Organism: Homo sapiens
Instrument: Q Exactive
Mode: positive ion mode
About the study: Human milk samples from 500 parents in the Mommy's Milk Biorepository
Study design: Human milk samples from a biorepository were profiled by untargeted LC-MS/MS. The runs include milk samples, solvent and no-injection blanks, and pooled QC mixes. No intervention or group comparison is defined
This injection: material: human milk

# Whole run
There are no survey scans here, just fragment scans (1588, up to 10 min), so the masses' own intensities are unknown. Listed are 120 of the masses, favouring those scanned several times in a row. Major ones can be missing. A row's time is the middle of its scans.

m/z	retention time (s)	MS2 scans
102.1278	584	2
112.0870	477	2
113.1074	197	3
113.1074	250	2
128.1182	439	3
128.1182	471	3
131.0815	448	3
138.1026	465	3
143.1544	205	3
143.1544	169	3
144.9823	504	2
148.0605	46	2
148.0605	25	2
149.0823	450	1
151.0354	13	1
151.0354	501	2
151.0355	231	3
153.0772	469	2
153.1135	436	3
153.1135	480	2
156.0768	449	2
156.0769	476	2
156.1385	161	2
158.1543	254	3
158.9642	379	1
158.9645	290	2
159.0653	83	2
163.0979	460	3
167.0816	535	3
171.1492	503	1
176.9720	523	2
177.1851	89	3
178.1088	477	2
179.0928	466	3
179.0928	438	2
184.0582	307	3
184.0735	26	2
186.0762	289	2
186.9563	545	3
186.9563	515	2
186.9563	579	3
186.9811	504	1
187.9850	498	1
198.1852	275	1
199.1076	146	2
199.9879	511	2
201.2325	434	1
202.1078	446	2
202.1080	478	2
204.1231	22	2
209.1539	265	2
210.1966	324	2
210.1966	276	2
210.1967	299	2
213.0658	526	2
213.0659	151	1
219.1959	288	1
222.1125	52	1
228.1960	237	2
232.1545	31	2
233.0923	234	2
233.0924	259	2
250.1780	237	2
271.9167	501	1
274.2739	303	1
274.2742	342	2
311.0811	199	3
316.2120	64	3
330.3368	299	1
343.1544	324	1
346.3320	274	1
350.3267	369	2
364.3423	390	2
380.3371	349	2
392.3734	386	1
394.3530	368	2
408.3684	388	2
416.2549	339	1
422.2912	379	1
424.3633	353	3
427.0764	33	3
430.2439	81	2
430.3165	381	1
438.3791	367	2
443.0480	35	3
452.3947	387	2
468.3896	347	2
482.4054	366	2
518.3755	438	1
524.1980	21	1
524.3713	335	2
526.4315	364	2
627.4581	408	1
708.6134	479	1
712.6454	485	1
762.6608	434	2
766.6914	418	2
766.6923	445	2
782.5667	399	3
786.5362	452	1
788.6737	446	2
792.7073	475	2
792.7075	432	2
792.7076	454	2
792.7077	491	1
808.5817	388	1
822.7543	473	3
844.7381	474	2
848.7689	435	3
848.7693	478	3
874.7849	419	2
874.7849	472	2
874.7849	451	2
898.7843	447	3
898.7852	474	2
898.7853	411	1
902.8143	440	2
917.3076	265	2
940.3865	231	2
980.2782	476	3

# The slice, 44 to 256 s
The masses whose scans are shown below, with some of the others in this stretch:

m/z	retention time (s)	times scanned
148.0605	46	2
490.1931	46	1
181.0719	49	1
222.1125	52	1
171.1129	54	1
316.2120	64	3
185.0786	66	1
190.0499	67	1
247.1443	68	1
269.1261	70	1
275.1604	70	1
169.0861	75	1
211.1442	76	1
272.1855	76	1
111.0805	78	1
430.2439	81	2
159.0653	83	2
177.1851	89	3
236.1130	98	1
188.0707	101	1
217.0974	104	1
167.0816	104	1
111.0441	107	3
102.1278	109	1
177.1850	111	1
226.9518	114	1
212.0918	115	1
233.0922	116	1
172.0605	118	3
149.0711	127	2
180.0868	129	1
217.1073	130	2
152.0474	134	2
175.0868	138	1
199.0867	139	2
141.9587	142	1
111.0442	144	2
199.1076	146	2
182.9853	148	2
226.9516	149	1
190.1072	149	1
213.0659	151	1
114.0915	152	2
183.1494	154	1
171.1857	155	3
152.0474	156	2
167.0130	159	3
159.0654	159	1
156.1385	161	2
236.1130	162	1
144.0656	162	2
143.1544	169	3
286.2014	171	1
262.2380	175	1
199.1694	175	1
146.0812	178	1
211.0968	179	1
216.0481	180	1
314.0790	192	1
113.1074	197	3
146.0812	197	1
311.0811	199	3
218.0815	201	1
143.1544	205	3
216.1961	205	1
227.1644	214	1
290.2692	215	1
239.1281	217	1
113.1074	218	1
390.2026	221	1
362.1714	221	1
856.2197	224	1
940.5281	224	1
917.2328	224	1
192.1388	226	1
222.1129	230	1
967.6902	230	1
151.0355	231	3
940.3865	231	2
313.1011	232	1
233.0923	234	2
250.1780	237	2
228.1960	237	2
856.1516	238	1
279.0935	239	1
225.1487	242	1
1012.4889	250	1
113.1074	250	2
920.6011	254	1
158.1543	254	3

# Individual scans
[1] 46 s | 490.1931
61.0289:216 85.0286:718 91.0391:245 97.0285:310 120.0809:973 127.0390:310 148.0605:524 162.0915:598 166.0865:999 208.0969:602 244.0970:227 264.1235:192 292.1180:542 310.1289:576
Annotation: Tentatively O=C(O)C(Cc1ccccc1)NC1OC(CO)C(OC2OC(CO)C(O)C(O)C2O)C(O)C1O or a related isomer (C21H31NO12, [M+H]+). Likely class: Carboxylic acids and derivatives.
Fragment ions:
61.0289 C2H5O2+
85.0286 C4H5O2+
91.0391 C3H7O3+
97.0285 C5H5O2+
120.0809 C8H10N+
127.0390 C6H7O3+
148.0605 C5H10NO4+
162.0915 C10H12NO+
166.0865 C9H12NO2+
208.0969 C11H14NO3+
244.0970 C14H14NO3+
264.1235 C14H18NO4+
292.1180 C15H18NO5+
310.1289 C15H20NO6+
Candidates for C21H31NO12 [M+H]+, with the chance of each:
32% O=C(O)C(Cc1ccccc1)NC1OC(CO)C(OC2OC(CO)C(O)C(O)C2O)C(O)C1O
68% not listed

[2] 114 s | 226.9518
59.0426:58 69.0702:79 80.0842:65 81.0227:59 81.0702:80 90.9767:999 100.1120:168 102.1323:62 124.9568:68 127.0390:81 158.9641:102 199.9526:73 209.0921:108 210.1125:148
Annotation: Reads as salt cluster ion.

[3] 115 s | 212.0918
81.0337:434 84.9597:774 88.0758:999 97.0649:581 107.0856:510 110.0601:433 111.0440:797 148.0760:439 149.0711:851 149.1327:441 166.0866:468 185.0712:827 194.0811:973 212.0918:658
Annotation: Losses from the precursor: H2O to 194.0811, CH2O2 to 166.0866, CH2O2 + H2O to 148.0760. Low-mass fragments fit 166.0866 C9H12NO2+, 111.0440 C6H7O2+, 110.0601 C6H8NO+, 107.0856 C8H11+, 97.0649 C6H9O+, 88.0758 C4H10NO+, 81.0337 C5H5O+.

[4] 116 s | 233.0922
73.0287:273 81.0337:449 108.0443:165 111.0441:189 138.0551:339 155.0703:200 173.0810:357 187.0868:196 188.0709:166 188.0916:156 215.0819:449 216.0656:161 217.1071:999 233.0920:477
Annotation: The ion is C12H13N2O3+.
Fragment ions:
73.0287 C3H5O2+
81.0337 C5H5O+
108.0443 C6H6NO+
111.0441 C6H7O2+
138.0551 C7H8NO2+ (C5H5NO lost)
155.0703 C8H11O3+ (C4H2N2 lost)
187.0868 C11H11N2O+ (CH2O2 lost)
188.0709 C11H10NO2+ (CH3NO lost)
215.0819 C12H11N2O2+ (H2O lost)
216.0656 C12H10NO3+ (NH3 lost)
233.0920 C12H13N2O3+ precursor

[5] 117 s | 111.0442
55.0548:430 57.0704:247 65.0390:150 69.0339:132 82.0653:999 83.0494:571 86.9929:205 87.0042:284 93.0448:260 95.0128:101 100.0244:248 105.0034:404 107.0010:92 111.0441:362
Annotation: C6H7O2+; most likely C6H6O2 as [M+H]+. No structure assigned.

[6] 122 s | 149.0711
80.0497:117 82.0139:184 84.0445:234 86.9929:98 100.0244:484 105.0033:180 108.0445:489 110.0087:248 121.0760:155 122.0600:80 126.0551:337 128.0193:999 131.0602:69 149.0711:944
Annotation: The ion is C8H9N2O+. Another ion of the same compound would help confirm this. Much of the strong signal is not assigned to this ion.

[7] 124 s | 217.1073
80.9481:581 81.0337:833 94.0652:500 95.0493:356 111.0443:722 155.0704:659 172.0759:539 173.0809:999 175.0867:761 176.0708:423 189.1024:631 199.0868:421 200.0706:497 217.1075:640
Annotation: Low-mass fragments fit 173.0809 C8H13O4+, 155.0704 C8H11O3+, 111.0443 C6H7O2+, 95.0493 C6H7O+, 94.0652 C6H8N+, 81.0337 C5H5O+.

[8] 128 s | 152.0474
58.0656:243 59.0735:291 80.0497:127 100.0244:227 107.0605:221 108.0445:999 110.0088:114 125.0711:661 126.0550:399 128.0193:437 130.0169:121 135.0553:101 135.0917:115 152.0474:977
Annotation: Low-mass fragments fit 108.0445 C6H6NO+, 80.0497 C5H6N+, 58.0656 C3H8N+.

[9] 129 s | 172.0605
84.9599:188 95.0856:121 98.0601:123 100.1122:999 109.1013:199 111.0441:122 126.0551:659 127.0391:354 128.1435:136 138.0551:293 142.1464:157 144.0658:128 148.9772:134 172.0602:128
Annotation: The ion is C7H10NO4+. This scan alone may not settle the call.

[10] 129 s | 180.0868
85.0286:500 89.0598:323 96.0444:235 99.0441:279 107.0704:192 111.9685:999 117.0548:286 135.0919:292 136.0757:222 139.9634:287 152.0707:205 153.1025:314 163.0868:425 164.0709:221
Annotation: Best ion formula, uncertain: C6H14NO5+. Much of the strong signal is not assigned to this ion.

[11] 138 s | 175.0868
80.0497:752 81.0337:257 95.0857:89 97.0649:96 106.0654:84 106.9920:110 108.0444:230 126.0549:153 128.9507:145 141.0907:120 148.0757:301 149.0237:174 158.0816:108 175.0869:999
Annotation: Best ion formula, uncertain: C10H11N2O+.
Fragment ions:
80.0497 C5H6N+ (C5H5NO lost)
81.0337 C5H5O+ (C5H6N2 lost)
97.0649 C6H9O+ (C4H2N2 lost)
106.0654 C7H8N+ (C3H3NO lost)
108.0444 C6H6NO+ (C4H5N lost)
148.0757 C9H10NO+ (HCN lost)
175.0869 C10H11N2O+ precursor

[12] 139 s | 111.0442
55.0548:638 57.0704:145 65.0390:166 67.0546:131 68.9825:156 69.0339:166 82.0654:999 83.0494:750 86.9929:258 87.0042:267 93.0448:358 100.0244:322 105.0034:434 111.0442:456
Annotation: Losses from the precursor: CO to 83.0494, C2H2O to 69.0339, CO2 to 67.0546, CH2O2 to 65.0390. Low-mass fragments fit 83.0494 C5H7O+, 69.0339 C4H5O+, 67.0546 C5H7+, 65.0390 C5H5+.

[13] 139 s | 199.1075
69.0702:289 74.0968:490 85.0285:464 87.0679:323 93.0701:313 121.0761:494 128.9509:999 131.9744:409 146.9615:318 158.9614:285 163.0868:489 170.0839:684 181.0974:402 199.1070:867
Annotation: Best ion formula, uncertain: C9H15N2O3+. This scan alone may not settle the call.
Fragment ions:
69.0702 C5H9+
74.0968 C4H12N+
85.0285 C4H5O2+
93.0701 C7H9+
121.0761 C7H9N2+ (C2H6O3 lost)
163.0868 C9H11N2O+ (2 H2O lost)
181.0974 C9H13N2O2+ (H2O lost)
199.1070 C9H15N2O3+ precursor
Candidates for C9H14N2O3 [M+H]+, with the chance of each:
24% Metharbital, CCC1(CC)C(=O)NC(=O)N(C)C1=O
76% not listed

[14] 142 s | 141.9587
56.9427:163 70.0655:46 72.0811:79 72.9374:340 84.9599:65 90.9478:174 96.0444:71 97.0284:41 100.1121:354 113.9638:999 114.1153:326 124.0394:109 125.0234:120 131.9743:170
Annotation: Reads as inorganic or metal-containing ion.

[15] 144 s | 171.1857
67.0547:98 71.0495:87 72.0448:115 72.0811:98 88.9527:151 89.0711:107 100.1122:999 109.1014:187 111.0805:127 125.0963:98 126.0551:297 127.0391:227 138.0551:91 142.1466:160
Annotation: C10H23N2+; most likely C10H22N2 as [M+H]+. No structure assigned.

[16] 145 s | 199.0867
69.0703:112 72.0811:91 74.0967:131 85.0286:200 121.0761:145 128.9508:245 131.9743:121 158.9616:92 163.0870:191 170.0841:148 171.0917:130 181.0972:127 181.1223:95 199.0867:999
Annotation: Best ion formula, uncertain: C12H11N2O+. This scan alone may not settle the call.

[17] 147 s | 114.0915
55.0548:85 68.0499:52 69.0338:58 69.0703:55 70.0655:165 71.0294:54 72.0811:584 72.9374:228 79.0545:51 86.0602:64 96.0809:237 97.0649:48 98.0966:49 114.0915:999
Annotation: C6H12NO+; most likely C6H11NO as [M+H]+. No structure assigned.
Fragment ions:
55.0548 C4H7+ (C2H5NO lost)
68.0499 C4H6N+ (C2H6O lost)
69.0338 C4H5O+ (C2H7N lost)
69.0703 C5H9+ (CH3NO lost)
70.0655 C4H8N+ (C2H4O lost)
72.0811 C4H10N+ (C2H2O lost)
79.0545 C6H7+ (H2O + NH3 lost)
86.0602 C4H8NO+ (C2H4 lost)
96.0809 C6H10N+ (H2O lost)
97.0649 C6H9O+ (NH3 lost)
114.0915 C6H12NO+ precursor
Candidates for C6H11NO [M+H]+, with the chance of each:
8% 3-iminohexan-2-one, CCCC(=N)C(C)=O
5% 2-Acetylpyrrolidine, CC(=O)C1CCCN1
3% 5-iminohexan-2-one, CC(=N)CCC(C)=O
84% not listed

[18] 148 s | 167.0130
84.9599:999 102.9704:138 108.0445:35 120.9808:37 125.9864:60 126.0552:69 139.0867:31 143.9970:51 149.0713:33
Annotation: Reads as calcium adduct ion (CaC5H7N2O2+).

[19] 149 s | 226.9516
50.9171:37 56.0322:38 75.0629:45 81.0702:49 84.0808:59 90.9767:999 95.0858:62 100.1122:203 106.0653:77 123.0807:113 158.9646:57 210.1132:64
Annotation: Reads as salt cluster ion.

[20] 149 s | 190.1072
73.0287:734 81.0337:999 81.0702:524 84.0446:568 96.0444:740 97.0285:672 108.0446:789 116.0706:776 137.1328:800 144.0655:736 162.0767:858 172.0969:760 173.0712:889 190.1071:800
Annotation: Best ion formula, uncertain: C8H16NO4+.
Fragment ions:
73.0287 C3H5O2+
81.0337 C5H5O+
81.0702 C6H9+
84.0446 C4H6NO+
96.0444 C5H6NO+
97.0285 C5H5O2+
108.0446 C6H6NO+
116.0706 C5H10NO2+ (C3H6O2 lost)
144.0655 C6H10NO3+ (C2H6O lost)
162.0767 C6H12NO4+ (C2H4 lost)
172.0969 C8H14NO3+ (H2O lost)
190.1071 C8H16NO4+ precursor

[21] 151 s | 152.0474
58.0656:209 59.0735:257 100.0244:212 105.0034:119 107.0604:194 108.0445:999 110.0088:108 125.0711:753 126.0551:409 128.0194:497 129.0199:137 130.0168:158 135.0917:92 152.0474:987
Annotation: Low-mass fragments fit 108.0445 C6H6NO+, 58.0656 C3H8N+.

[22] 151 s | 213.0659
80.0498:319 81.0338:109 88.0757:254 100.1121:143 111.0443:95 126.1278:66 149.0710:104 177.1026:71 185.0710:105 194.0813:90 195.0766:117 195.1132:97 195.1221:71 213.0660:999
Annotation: C12H9N2O2+; most likely C12H8N2O2 as [M+H]+. No structure assigned.

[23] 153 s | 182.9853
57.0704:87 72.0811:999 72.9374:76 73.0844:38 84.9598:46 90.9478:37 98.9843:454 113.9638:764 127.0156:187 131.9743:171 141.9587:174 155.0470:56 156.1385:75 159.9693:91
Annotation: Reads as iron adduct ion (FeC5H7N2O2+).

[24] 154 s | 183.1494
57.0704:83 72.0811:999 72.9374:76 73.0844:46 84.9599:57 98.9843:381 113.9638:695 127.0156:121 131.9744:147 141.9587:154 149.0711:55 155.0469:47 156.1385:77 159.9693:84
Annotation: C10H19N2O+; most likely C10H18N2O as [M+H]+. No structure assigned. Much of the strong signal is not assigned to this ion.

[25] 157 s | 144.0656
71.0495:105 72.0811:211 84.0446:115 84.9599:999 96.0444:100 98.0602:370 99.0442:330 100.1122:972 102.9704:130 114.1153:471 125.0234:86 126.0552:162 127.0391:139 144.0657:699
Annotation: The ion is C6H10NO3+. Much of the strong signal is not assigned to this ion.

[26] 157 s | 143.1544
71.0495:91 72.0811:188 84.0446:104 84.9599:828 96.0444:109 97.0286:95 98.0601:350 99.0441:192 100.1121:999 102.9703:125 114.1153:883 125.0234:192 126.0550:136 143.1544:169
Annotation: C8H19N2+; most likely C8H18N2 as [M+H]+. No structure assigned.
Fragment ions:
72.0811 C4H10N+ (C4H9N lost)
100.1121 C6H14N+ (C2H5N lost)
143.1544 C8H19N2+ precursor

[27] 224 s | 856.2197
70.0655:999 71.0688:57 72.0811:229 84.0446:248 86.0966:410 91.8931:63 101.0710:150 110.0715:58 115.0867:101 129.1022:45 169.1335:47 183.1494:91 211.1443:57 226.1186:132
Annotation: Low-mass fragments fit 115.0867 C5H11N2O+, 110.0715 C5H8N3+, 101.0710 C4H9N2O+, 86.0966 C5H12N+, 84.0446 C4H6NO+, 72.0811 C4H10N+, 70.0655 C4H8N+.

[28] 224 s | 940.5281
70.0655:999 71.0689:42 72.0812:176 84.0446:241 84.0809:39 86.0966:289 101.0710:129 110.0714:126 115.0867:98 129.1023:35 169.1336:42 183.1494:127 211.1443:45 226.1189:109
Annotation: Low-mass fragments fit 115.0867 C5H11N2O+, 110.0714 C5H8N3+, 101.0710 C4H9N2O+, 86.0966 C5H12N+, 84.0446 C4H6NO+, 72.0812 C4H10N+, 70.0655 C4H8N+.

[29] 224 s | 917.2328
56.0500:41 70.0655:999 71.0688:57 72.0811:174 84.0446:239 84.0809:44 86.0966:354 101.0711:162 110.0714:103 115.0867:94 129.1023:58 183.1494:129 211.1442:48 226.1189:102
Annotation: Low-mass fragments fit 129.1023 C6H13N2O+, 115.0867 C5H11N2O+, 110.0714 C5H8N3+, 101.0711 C4H9N2O+, 86.0966 C5H12N+, 84.0446 C4H6NO+, 72.0811 C4H10N+, 70.0655 C4H8N+.

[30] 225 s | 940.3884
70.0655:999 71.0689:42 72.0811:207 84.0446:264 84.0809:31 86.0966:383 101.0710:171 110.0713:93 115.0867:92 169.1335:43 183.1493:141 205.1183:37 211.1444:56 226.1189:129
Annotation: Low-mass fragments fit 115.0867 C5H11N2O+, 110.0713 C5H8N3+, 101.0710 C4H9N2O+, 86.0966 C5H12N+, 84.0446 C4H6NO+, 72.0811 C4H10N+, 70.0655 C4H8N+.

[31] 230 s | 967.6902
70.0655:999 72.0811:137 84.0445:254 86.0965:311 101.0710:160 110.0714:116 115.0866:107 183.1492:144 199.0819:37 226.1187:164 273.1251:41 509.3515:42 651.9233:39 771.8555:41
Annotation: Low-mass fragments fit 115.0866 C5H11N2O+, 110.0714 C5H8N3+, 101.0710 C4H9N2O+, 86.0965 C5H12N+, 84.0445 C4H6NO+, 72.0811 C4H10N+, 70.0655 C4H8N+.

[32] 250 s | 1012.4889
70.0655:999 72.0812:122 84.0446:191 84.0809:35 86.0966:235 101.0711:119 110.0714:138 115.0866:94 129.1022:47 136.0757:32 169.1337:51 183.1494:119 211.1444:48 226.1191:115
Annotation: Best ion formula, uncertain: C50H66N11O12+.
Fragment ions:
70.0655 C4H8N+
72.0812 C4H10N+
84.0446 C4H6NO+
86.0966 C5H12N+
101.0711 C4H9N2O+
110.0714 C5H8N3+
115.0866 C5H11N2O+
129.1022 C6H13N2O+
169.1337 C9H17N2O+
183.1494 C10H19N2O+
211.1444 C11H19N2O2+
226.1191 C10H16N3O3+

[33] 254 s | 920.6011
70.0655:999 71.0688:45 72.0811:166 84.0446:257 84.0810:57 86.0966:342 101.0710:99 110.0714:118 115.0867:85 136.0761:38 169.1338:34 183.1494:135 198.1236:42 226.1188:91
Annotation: Low-mass fragments fit 115.0867 C5H11N2O+, 110.0714 C5H8N3+, 101.0710 C4H9N2O+, 86.0966 C5H12N+, 84.0810 C5H10N+, 84.0446 C4H6NO+, 72.0811 C4H10N+, 70.0655 C4H8N+.

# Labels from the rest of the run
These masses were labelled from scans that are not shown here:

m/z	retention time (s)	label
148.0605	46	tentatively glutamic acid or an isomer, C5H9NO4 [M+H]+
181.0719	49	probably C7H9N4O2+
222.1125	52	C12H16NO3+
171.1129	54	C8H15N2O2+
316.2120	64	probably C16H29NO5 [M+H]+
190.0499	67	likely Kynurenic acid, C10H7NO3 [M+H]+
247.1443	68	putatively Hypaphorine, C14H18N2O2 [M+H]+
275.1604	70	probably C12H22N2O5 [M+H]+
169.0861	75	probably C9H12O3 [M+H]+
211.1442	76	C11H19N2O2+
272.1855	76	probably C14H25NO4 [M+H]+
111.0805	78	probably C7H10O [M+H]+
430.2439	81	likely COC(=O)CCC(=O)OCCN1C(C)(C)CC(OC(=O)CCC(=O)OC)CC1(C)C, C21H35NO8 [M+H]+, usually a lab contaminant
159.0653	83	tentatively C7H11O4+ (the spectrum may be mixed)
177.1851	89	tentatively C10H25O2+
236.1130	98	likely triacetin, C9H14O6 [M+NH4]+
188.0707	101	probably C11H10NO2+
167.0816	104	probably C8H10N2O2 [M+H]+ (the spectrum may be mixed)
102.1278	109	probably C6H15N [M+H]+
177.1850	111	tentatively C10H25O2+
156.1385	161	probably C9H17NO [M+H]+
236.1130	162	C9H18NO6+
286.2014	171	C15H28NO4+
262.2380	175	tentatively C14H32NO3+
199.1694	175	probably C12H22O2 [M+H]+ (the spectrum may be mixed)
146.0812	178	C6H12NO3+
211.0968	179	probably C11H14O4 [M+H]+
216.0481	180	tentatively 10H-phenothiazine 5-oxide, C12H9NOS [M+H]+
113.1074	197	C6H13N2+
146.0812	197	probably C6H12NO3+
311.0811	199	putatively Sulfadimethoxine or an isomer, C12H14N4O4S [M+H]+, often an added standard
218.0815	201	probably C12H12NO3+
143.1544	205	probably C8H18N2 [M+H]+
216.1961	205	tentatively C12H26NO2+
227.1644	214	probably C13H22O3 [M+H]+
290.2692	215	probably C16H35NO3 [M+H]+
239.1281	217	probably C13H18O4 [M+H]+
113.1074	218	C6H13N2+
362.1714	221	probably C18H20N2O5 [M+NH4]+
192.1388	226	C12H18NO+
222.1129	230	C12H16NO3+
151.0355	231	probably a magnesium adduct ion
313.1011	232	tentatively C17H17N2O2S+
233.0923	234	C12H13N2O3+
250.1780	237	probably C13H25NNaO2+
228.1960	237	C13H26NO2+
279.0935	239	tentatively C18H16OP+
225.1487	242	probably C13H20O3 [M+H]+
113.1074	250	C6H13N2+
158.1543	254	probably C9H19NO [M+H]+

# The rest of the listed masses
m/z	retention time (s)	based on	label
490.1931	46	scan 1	tentatively O=C(O)C(Cc1ccccc1)NC1OC(CO)C(OC2OC(CO)C(O)C(O)C2O)C(O)C1O or an isomer, C21H31NO12 [M+H]+
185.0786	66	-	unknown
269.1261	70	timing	probably [M+Na]+ of the molecule that gives 247.1443 (putatively Hypaphorine)
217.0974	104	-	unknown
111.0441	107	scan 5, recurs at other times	probably C6H6O2 [M+H]+ (perhaps background, or a peak's tail)
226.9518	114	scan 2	probably a salt cluster ion
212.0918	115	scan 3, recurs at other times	unknown (perhaps background, or a peak's tail)
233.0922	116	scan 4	C12H13N2O3+
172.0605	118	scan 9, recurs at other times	probably C7H10NO4+ (perhaps background, or a peak's tail)
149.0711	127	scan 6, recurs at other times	probably C8H9N2O+ (the spectrum may be mixed) (perhaps background, or a peak's tail)
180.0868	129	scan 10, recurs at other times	tentatively C6H14NO5+ (the spectrum may be mixed) (perhaps background, or a peak's tail)
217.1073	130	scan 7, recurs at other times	unknown (perhaps background, or a peak's tail)
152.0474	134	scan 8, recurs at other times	unknown (perhaps background, or a peak's tail)
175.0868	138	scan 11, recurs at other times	tentatively C10H11N2O+ (perhaps background, or a peak's tail)
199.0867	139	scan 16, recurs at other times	tentatively C12H11N2O+ (perhaps background, or a peak's tail)
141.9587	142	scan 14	probably an inorganic or metal-containing ion
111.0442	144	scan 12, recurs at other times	unknown (perhaps background, or a peak's tail)
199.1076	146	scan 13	tentatively C9H15N2O3+
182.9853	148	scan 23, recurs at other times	probably an iron adduct ion (perhaps background, or a peak's tail)
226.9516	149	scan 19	probably a salt cluster ion
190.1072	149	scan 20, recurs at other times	tentatively C8H16NO4+ (perhaps background, or a peak's tail)
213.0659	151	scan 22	probably C12H8N2O2 [M+H]+
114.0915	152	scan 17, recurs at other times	probably C6H11NO [M+H]+ (perhaps background, or a peak's tail)
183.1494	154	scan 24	probably C10H18N2O [M+H]+ (the spectrum may be mixed)
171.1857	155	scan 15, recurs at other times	probably C10H22N2 [M+H]+ (perhaps background, or a peak's tail)
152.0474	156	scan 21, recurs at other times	unknown (perhaps background, or a peak's tail)
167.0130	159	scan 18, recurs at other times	probably a calcium adduct ion (perhaps background, or a peak's tail)
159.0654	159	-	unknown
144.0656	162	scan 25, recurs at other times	probably C6H10NO3+ (the spectrum may be mixed) (perhaps background, or a peak's tail)
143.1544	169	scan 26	probably C8H18N2 [M+H]+
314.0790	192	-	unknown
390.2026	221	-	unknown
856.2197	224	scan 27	unknown
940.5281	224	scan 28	unknown
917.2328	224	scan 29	unknown
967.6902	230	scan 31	unknown
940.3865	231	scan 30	unknown
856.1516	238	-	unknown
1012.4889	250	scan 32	tentatively C50H66N11O12+
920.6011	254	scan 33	unknown

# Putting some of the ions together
- At 68 s, 2 masses probably come from one molecule, putatively Hypaphorine (C14H18N2O2): 247.1443 [M+H]+ and 269.1261 [M+Na]+.